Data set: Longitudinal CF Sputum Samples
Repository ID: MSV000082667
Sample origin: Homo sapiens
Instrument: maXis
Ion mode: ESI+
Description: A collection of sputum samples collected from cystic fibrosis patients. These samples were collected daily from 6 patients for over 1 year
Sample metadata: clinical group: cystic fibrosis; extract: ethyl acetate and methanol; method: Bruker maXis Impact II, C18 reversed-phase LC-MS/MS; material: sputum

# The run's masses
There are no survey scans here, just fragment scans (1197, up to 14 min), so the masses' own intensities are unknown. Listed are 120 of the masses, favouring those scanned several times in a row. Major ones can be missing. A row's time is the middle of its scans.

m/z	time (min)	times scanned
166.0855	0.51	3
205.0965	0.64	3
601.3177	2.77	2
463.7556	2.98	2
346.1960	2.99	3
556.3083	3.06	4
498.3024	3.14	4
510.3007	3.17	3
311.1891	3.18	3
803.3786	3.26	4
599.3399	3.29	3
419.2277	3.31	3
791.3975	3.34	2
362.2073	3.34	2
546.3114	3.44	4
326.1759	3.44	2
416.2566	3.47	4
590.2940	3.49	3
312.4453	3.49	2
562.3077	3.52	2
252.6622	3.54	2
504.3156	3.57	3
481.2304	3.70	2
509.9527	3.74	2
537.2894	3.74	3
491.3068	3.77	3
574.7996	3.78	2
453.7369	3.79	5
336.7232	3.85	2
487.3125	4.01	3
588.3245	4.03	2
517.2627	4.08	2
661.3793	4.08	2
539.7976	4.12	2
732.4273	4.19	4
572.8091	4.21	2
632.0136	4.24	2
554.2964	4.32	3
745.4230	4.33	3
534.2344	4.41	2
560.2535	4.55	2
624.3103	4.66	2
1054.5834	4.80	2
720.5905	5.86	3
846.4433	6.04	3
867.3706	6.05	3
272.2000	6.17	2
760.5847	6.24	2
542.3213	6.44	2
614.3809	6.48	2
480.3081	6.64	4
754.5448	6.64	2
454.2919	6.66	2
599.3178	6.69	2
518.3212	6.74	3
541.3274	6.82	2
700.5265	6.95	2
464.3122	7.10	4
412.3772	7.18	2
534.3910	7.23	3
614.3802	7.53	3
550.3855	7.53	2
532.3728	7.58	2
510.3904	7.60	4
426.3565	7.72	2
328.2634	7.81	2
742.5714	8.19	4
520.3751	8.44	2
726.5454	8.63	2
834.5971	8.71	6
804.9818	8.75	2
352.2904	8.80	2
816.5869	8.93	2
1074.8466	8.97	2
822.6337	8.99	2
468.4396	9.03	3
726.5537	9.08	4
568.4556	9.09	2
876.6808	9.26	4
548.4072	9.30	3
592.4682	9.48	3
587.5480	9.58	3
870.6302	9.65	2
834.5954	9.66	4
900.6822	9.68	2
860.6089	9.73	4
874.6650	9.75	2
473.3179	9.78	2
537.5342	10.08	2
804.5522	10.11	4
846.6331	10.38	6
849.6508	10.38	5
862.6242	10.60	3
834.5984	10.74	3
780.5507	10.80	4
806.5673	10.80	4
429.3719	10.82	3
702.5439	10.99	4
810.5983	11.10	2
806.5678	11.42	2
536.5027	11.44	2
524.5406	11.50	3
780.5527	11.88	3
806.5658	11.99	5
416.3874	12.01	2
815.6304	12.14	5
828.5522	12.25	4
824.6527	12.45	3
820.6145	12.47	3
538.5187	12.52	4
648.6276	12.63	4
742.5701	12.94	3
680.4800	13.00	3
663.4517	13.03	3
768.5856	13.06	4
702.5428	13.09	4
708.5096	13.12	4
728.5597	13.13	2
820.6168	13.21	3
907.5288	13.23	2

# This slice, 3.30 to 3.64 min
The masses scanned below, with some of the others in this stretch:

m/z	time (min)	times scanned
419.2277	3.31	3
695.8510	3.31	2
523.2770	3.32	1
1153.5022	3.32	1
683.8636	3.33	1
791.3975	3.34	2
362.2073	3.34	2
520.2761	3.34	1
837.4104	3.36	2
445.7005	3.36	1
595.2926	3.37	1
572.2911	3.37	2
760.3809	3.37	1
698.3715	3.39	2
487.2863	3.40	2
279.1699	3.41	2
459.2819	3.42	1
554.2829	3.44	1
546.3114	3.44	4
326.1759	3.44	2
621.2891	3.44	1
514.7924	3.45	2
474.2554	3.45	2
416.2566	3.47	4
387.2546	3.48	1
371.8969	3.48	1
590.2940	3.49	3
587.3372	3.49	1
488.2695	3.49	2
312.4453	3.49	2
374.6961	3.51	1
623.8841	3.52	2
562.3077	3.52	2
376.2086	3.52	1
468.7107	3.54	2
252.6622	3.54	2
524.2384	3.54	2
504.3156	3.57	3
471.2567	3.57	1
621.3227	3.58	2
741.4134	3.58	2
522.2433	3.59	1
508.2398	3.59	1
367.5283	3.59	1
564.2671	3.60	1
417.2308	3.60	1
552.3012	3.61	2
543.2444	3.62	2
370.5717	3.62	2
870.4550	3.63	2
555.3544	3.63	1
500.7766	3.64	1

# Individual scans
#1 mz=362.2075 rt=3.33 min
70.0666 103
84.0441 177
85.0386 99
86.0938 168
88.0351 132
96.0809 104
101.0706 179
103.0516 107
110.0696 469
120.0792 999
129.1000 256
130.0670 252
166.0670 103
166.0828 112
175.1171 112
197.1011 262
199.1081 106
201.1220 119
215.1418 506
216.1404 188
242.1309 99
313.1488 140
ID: Ion formula probably C19H28N3O4+. A better scan would help confirm this.

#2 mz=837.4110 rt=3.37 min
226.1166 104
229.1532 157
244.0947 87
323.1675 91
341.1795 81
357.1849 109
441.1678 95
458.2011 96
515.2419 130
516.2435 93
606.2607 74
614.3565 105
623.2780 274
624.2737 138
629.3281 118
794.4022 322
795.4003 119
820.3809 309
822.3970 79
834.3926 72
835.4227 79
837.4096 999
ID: Mass differences fit NH3 to 820.3809, C2H2O to 795.4003, HNCO to 794.4022.

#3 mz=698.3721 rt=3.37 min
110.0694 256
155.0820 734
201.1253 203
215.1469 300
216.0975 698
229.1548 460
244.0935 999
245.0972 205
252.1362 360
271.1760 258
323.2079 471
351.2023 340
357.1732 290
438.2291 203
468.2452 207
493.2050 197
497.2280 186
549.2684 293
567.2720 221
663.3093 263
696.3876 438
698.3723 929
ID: Ion formula probably C31H52N7O11+. A better scan would help confirm this.
Fragment ions: 698.3723: C31H52N7O11+ precursor | 567.2720: C25H39N6O9+ | 497.2280: C18H35N5O11+• | 493.2050: C25H33O10+ | 438.2291: C15H32N7O8+ | 357.1732: C14H29O10+ | 271.1760: C12H23N4O3+ | 252.1362: C17H18NO+ | 244.0935: C10H10N7O+ | 201.1253: C12H15N3+•

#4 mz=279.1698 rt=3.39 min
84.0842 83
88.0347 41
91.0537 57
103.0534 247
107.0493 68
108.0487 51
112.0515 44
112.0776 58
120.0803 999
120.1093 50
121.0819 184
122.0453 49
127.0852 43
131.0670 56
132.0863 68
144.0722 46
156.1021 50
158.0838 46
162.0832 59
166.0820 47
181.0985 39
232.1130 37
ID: Likely formula C15H22N2O3 ([M+H]+, ion C15H23N2O3+). Class: Carboxylic acids and derivatives. A better scan would help confirm this.
Structure candidates for C15H22N2O3 [M+H]+, most likely first: H-Phe-Leu-OH, CC(C)CC(NC(=O)C(N)Cc1ccccc1)C(=O)O: 0.13 | Phenylalanylisoleucine, CCC(C)C(NC(=O)C(N)Cc1ccccc1)C(=O)O: 0.07 | none of these: 0.80
Fragment ions: 156.1021: C8H14NO2+ | 127.0852: C6H11N2O+ | 120.0803: C8H10N+ | 107.0493: C7H7O+ | 103.0534: C8H7+ | 91.0537: C7H7+

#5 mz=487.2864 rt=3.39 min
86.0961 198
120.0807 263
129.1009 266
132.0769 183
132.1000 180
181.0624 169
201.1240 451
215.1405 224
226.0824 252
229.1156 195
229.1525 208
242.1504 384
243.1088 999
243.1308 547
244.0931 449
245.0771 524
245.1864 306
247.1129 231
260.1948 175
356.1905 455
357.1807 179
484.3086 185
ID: Fragments with one fitting formula: 120.0807 C8H10N+, 86.0961 C5H12N+.

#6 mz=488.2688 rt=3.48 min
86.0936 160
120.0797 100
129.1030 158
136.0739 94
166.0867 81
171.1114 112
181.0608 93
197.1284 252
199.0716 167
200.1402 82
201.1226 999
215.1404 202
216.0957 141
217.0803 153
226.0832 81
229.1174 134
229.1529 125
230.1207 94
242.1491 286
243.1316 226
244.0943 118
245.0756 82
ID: Likely formula C21H37N5O8 ([M+H]+, ion C21H38N5O8+).
Fragment ions: 245.0756: C9H13N2O6+ | 244.0943: C12H12N4O2+• | 242.1491: C11H20N3O3+ | 229.1529: C11H21N2O3+ | 229.1174: C10H17N2O4+ | 217.0803: C8H13N2O5+ | 215.1404: C13H17N3+• | 201.1226: C9H17N2O3+ | 197.1284: C10H17N2O2+ | 181.0608: C8H9N2O3+ | 171.1114: C8H15N2O2+ | 120.0797: C8H10N+

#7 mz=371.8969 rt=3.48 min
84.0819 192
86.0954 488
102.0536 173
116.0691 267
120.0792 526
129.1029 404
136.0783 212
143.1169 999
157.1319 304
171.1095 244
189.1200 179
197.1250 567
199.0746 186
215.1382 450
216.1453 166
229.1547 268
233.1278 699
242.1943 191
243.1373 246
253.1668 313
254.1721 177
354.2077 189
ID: Fragments with one fitting formula: 86.0954 C5H12N+.

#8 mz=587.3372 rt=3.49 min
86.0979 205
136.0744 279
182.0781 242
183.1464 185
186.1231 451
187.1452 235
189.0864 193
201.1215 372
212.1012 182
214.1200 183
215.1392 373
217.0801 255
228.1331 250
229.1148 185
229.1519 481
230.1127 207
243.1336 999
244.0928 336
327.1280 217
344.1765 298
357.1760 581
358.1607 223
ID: Ion formula probably C26H47N6O9+. A better scan would help confirm this.
Fragment ions: 357.1760: C15H25N4O6+ | 344.1765: C10H26N5O8+ | 327.1280: C13H19N4O6+ | 230.1127: C9H16N3O4+ | 229.1148: C8H15N5O3+• | 228.1331: C10H18N3O3+ | 217.0801: C8H13N2O5+ | 212.1012: C9H14N3O3+ | 189.0864: C7H13N2O4+ | 186.1231: C8H16N3O2+ | 136.0744: C8H10NO+

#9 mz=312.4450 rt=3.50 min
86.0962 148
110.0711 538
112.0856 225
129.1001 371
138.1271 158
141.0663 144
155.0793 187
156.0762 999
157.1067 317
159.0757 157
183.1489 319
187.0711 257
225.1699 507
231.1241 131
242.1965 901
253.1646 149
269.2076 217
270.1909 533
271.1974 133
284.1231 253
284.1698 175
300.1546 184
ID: Fragments with one fitting formula: 86.0962 C5H12N+.

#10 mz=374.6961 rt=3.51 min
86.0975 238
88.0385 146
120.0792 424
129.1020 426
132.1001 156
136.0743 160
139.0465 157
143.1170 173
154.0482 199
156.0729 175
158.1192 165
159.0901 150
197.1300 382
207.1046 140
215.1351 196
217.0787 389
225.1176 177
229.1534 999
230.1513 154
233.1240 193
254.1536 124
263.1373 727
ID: Fragments with one fitting formula: 159.0901 C10H11N2+, 129.1020 C6H13N2O+, 88.0385 C3H6NO2+.

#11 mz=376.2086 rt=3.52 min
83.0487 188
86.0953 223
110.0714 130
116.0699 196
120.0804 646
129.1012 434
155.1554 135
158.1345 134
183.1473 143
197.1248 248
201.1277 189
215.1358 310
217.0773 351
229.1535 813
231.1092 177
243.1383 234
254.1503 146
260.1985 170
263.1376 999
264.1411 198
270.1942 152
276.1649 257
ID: Fragments with one fitting formula: 120.0804 C8H10N+, 116.0699 C5H10NO2+, 86.0953 C5H12N+, 83.0487 C5H7O+.

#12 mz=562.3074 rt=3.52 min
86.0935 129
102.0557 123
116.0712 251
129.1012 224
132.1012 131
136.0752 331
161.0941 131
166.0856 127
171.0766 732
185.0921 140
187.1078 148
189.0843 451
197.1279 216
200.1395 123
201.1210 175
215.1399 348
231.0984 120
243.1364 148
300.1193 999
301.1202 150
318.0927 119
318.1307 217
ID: Ion formula probably C24H44N5O10+.
Fragment ions: 318.1307: C14H22O8+• | 318.0927: C11H16N3O8+ | 243.1364: C16H19O2+ | 231.0984: C12H13N3O2+• | 215.1399: C13H17N3+• | 197.1279: C10H17N2O2+ | 187.1078: C8H15N2O3+ | 185.0921: C8H13N2O3+ | 171.0766: C7H11N2O3+ | 166.0856: C9H12NO2+ | 161.0941: C9H11N3+• | 136.0752: C8H10NO+ | 132.1012: C6H14NO2+ | 129.1012: C6H13N2O+

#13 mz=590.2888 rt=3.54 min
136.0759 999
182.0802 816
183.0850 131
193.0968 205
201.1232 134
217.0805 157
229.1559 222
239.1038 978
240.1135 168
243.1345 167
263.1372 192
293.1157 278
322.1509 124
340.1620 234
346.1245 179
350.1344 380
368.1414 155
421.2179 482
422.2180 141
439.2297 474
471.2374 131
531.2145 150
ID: Mass differences fit C3H9N to 531.2145. Fragments with one fitting formula: 136.0759 C8H10NO+.

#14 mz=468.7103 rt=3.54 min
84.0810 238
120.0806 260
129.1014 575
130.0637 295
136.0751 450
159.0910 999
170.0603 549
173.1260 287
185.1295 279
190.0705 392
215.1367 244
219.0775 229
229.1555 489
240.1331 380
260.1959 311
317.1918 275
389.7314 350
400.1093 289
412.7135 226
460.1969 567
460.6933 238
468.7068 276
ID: Fragments with one fitting formula: 159.0910 C10H11N2+, 136.0751 C8H10NO+, 120.0806 C8H10N+, 84.0810 C5H10N+.

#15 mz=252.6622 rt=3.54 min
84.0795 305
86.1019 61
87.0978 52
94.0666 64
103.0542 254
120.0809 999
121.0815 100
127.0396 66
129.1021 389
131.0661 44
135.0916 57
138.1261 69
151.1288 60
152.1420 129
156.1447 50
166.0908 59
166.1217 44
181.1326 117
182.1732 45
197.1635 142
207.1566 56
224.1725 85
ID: Unknown.

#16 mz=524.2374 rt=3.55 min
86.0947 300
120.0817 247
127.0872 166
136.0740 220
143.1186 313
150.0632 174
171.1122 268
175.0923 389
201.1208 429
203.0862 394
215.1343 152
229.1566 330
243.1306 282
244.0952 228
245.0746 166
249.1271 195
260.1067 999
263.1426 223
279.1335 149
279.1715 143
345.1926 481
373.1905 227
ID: Fragments with one fitting formula: 171.1122 C8H15N2O2+.

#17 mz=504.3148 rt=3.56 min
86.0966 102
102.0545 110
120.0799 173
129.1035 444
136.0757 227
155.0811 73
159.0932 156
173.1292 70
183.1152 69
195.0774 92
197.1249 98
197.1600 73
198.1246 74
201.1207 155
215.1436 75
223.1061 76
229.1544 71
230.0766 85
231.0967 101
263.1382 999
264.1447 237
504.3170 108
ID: Fragments with one fitting formula: 155.0811 C7H11N2O2+, 136.0757 C8H10NO+, 120.0799 C8H10N+, 102.0545 C4H8NO2+, 86.0966 C5H12N+.

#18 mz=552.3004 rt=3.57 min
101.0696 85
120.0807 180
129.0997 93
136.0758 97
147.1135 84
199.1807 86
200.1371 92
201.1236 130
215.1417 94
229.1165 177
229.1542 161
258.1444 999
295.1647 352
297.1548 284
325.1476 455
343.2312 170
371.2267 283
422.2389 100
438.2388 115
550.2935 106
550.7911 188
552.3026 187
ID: Ion formula probably C26H42N5O8+. A better scan would help confirm this.
Fragment ions: 552.3026: C26H42N5O8+ precursor | 438.2388: C25H32N3O4+ | 422.2389: C20H32N5O5+ | 371.2267: C17H31N4O5+ | 343.2312: C16H31N4O4+ | 325.1476: C14H21N4O5+ | 297.1548: C13H21N4O4+ | 295.1647: C15H23N2O4+ | 258.1444: C11H20N3O4+ | 229.1542: C11H21N2O3+ | 229.1165: C10H17N2O4+ | 215.1417: C15H19O+ | 136.0758: C8H10NO+ | 120.0807: C8H10N+ | 101.0696: C4H9N2O+

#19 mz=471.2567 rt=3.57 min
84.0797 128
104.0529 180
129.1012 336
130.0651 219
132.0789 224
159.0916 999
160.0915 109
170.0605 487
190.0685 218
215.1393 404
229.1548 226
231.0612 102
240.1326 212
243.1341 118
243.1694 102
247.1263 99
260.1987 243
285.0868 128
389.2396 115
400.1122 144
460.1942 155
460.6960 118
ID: Fragments with one fitting formula: 130.0651 C9H8N+, 84.0797 C5H10N+.

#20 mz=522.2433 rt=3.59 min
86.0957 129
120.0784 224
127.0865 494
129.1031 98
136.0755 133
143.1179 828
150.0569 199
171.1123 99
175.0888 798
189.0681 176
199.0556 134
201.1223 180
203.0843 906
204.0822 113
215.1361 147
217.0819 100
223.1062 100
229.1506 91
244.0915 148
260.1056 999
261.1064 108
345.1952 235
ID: Ion formula probably C21H40N5O6S2+.
Fragment ions: 223.1062: C11H15N2O3+ | 201.1223: C9H17N2O3+ | 199.0556: C5H15N2O2S2+ | 175.0888: C7H15N2OS+ | 171.1123: C8H15N2O2+ | 150.0569: C5H12NO2S+ | 143.1179: C7H15N2O+ | 136.0755: C8H10NO+ | 127.0865: C6H11N2O+ | 86.0957: C5H12N+

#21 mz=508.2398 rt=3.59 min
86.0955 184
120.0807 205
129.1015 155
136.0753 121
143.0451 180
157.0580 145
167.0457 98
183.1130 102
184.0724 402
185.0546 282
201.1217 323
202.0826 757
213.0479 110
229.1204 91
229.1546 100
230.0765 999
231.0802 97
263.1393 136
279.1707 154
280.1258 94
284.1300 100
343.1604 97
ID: Fragments with one fitting formula: 136.0753 C8H10NO+, 120.0807 C8H10N+, 86.0955 C5H12N+.

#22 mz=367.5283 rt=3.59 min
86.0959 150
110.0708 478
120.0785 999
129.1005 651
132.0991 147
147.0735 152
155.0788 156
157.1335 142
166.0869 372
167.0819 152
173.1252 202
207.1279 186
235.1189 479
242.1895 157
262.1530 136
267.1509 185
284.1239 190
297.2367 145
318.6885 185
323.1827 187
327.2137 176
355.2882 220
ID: Fragments with one fitting formula: 157.1335 C8H17N2O+, 110.0708 C5H8N3+, 86.0959 C5H12N+.

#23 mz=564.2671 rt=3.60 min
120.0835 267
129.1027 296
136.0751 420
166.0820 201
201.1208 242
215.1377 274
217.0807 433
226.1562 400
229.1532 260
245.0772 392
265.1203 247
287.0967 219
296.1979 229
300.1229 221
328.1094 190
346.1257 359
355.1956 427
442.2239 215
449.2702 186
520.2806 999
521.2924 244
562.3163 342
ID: Fragments with one fitting formula: 136.0751 C8H10NO+.

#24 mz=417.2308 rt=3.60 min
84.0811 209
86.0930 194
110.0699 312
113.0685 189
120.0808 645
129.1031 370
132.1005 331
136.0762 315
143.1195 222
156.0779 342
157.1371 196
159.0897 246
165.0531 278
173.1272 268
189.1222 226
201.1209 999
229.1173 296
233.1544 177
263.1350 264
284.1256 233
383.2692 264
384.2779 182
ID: Fragments with one fitting formula: 120.0808 C8H10N+, 84.0811 C5H10N+.

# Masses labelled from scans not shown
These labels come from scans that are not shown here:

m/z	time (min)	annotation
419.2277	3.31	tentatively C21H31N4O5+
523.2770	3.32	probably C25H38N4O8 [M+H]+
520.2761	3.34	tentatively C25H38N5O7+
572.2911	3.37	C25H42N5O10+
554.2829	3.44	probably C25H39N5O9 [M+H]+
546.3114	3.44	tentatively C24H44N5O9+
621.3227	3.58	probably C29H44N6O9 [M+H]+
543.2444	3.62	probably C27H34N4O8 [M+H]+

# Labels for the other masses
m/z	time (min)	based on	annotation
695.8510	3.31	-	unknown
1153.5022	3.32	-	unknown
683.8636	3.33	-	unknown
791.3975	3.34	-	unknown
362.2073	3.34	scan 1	tentatively C19H28N3O4+
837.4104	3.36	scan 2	unknown
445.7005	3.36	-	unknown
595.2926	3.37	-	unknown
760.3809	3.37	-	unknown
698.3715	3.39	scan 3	tentatively C31H52N7O11+
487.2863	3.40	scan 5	unknown
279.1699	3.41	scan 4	probably C15H22N2O3 [M+H]+
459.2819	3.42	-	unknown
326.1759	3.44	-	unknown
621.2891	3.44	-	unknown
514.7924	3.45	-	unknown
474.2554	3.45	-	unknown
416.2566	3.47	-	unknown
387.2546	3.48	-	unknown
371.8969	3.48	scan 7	unknown
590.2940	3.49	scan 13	unknown
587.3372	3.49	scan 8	tentatively C26H47N6O9+
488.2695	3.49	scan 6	probably C21H37N5O8 [M+H]+
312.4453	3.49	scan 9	unknown
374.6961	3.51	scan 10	unknown
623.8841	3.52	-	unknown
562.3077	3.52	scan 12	tentatively C24H44N5O10+
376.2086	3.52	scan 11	unknown
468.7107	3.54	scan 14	unknown
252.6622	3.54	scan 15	unknown
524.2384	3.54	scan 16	unknown
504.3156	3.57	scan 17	unknown
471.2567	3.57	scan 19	unknown
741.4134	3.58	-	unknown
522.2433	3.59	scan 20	tentatively C21H40N5O6S2+
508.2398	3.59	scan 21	unknown
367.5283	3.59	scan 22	unknown
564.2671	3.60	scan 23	unknown
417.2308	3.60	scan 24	unknown
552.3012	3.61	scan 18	tentatively C26H42N5O8+
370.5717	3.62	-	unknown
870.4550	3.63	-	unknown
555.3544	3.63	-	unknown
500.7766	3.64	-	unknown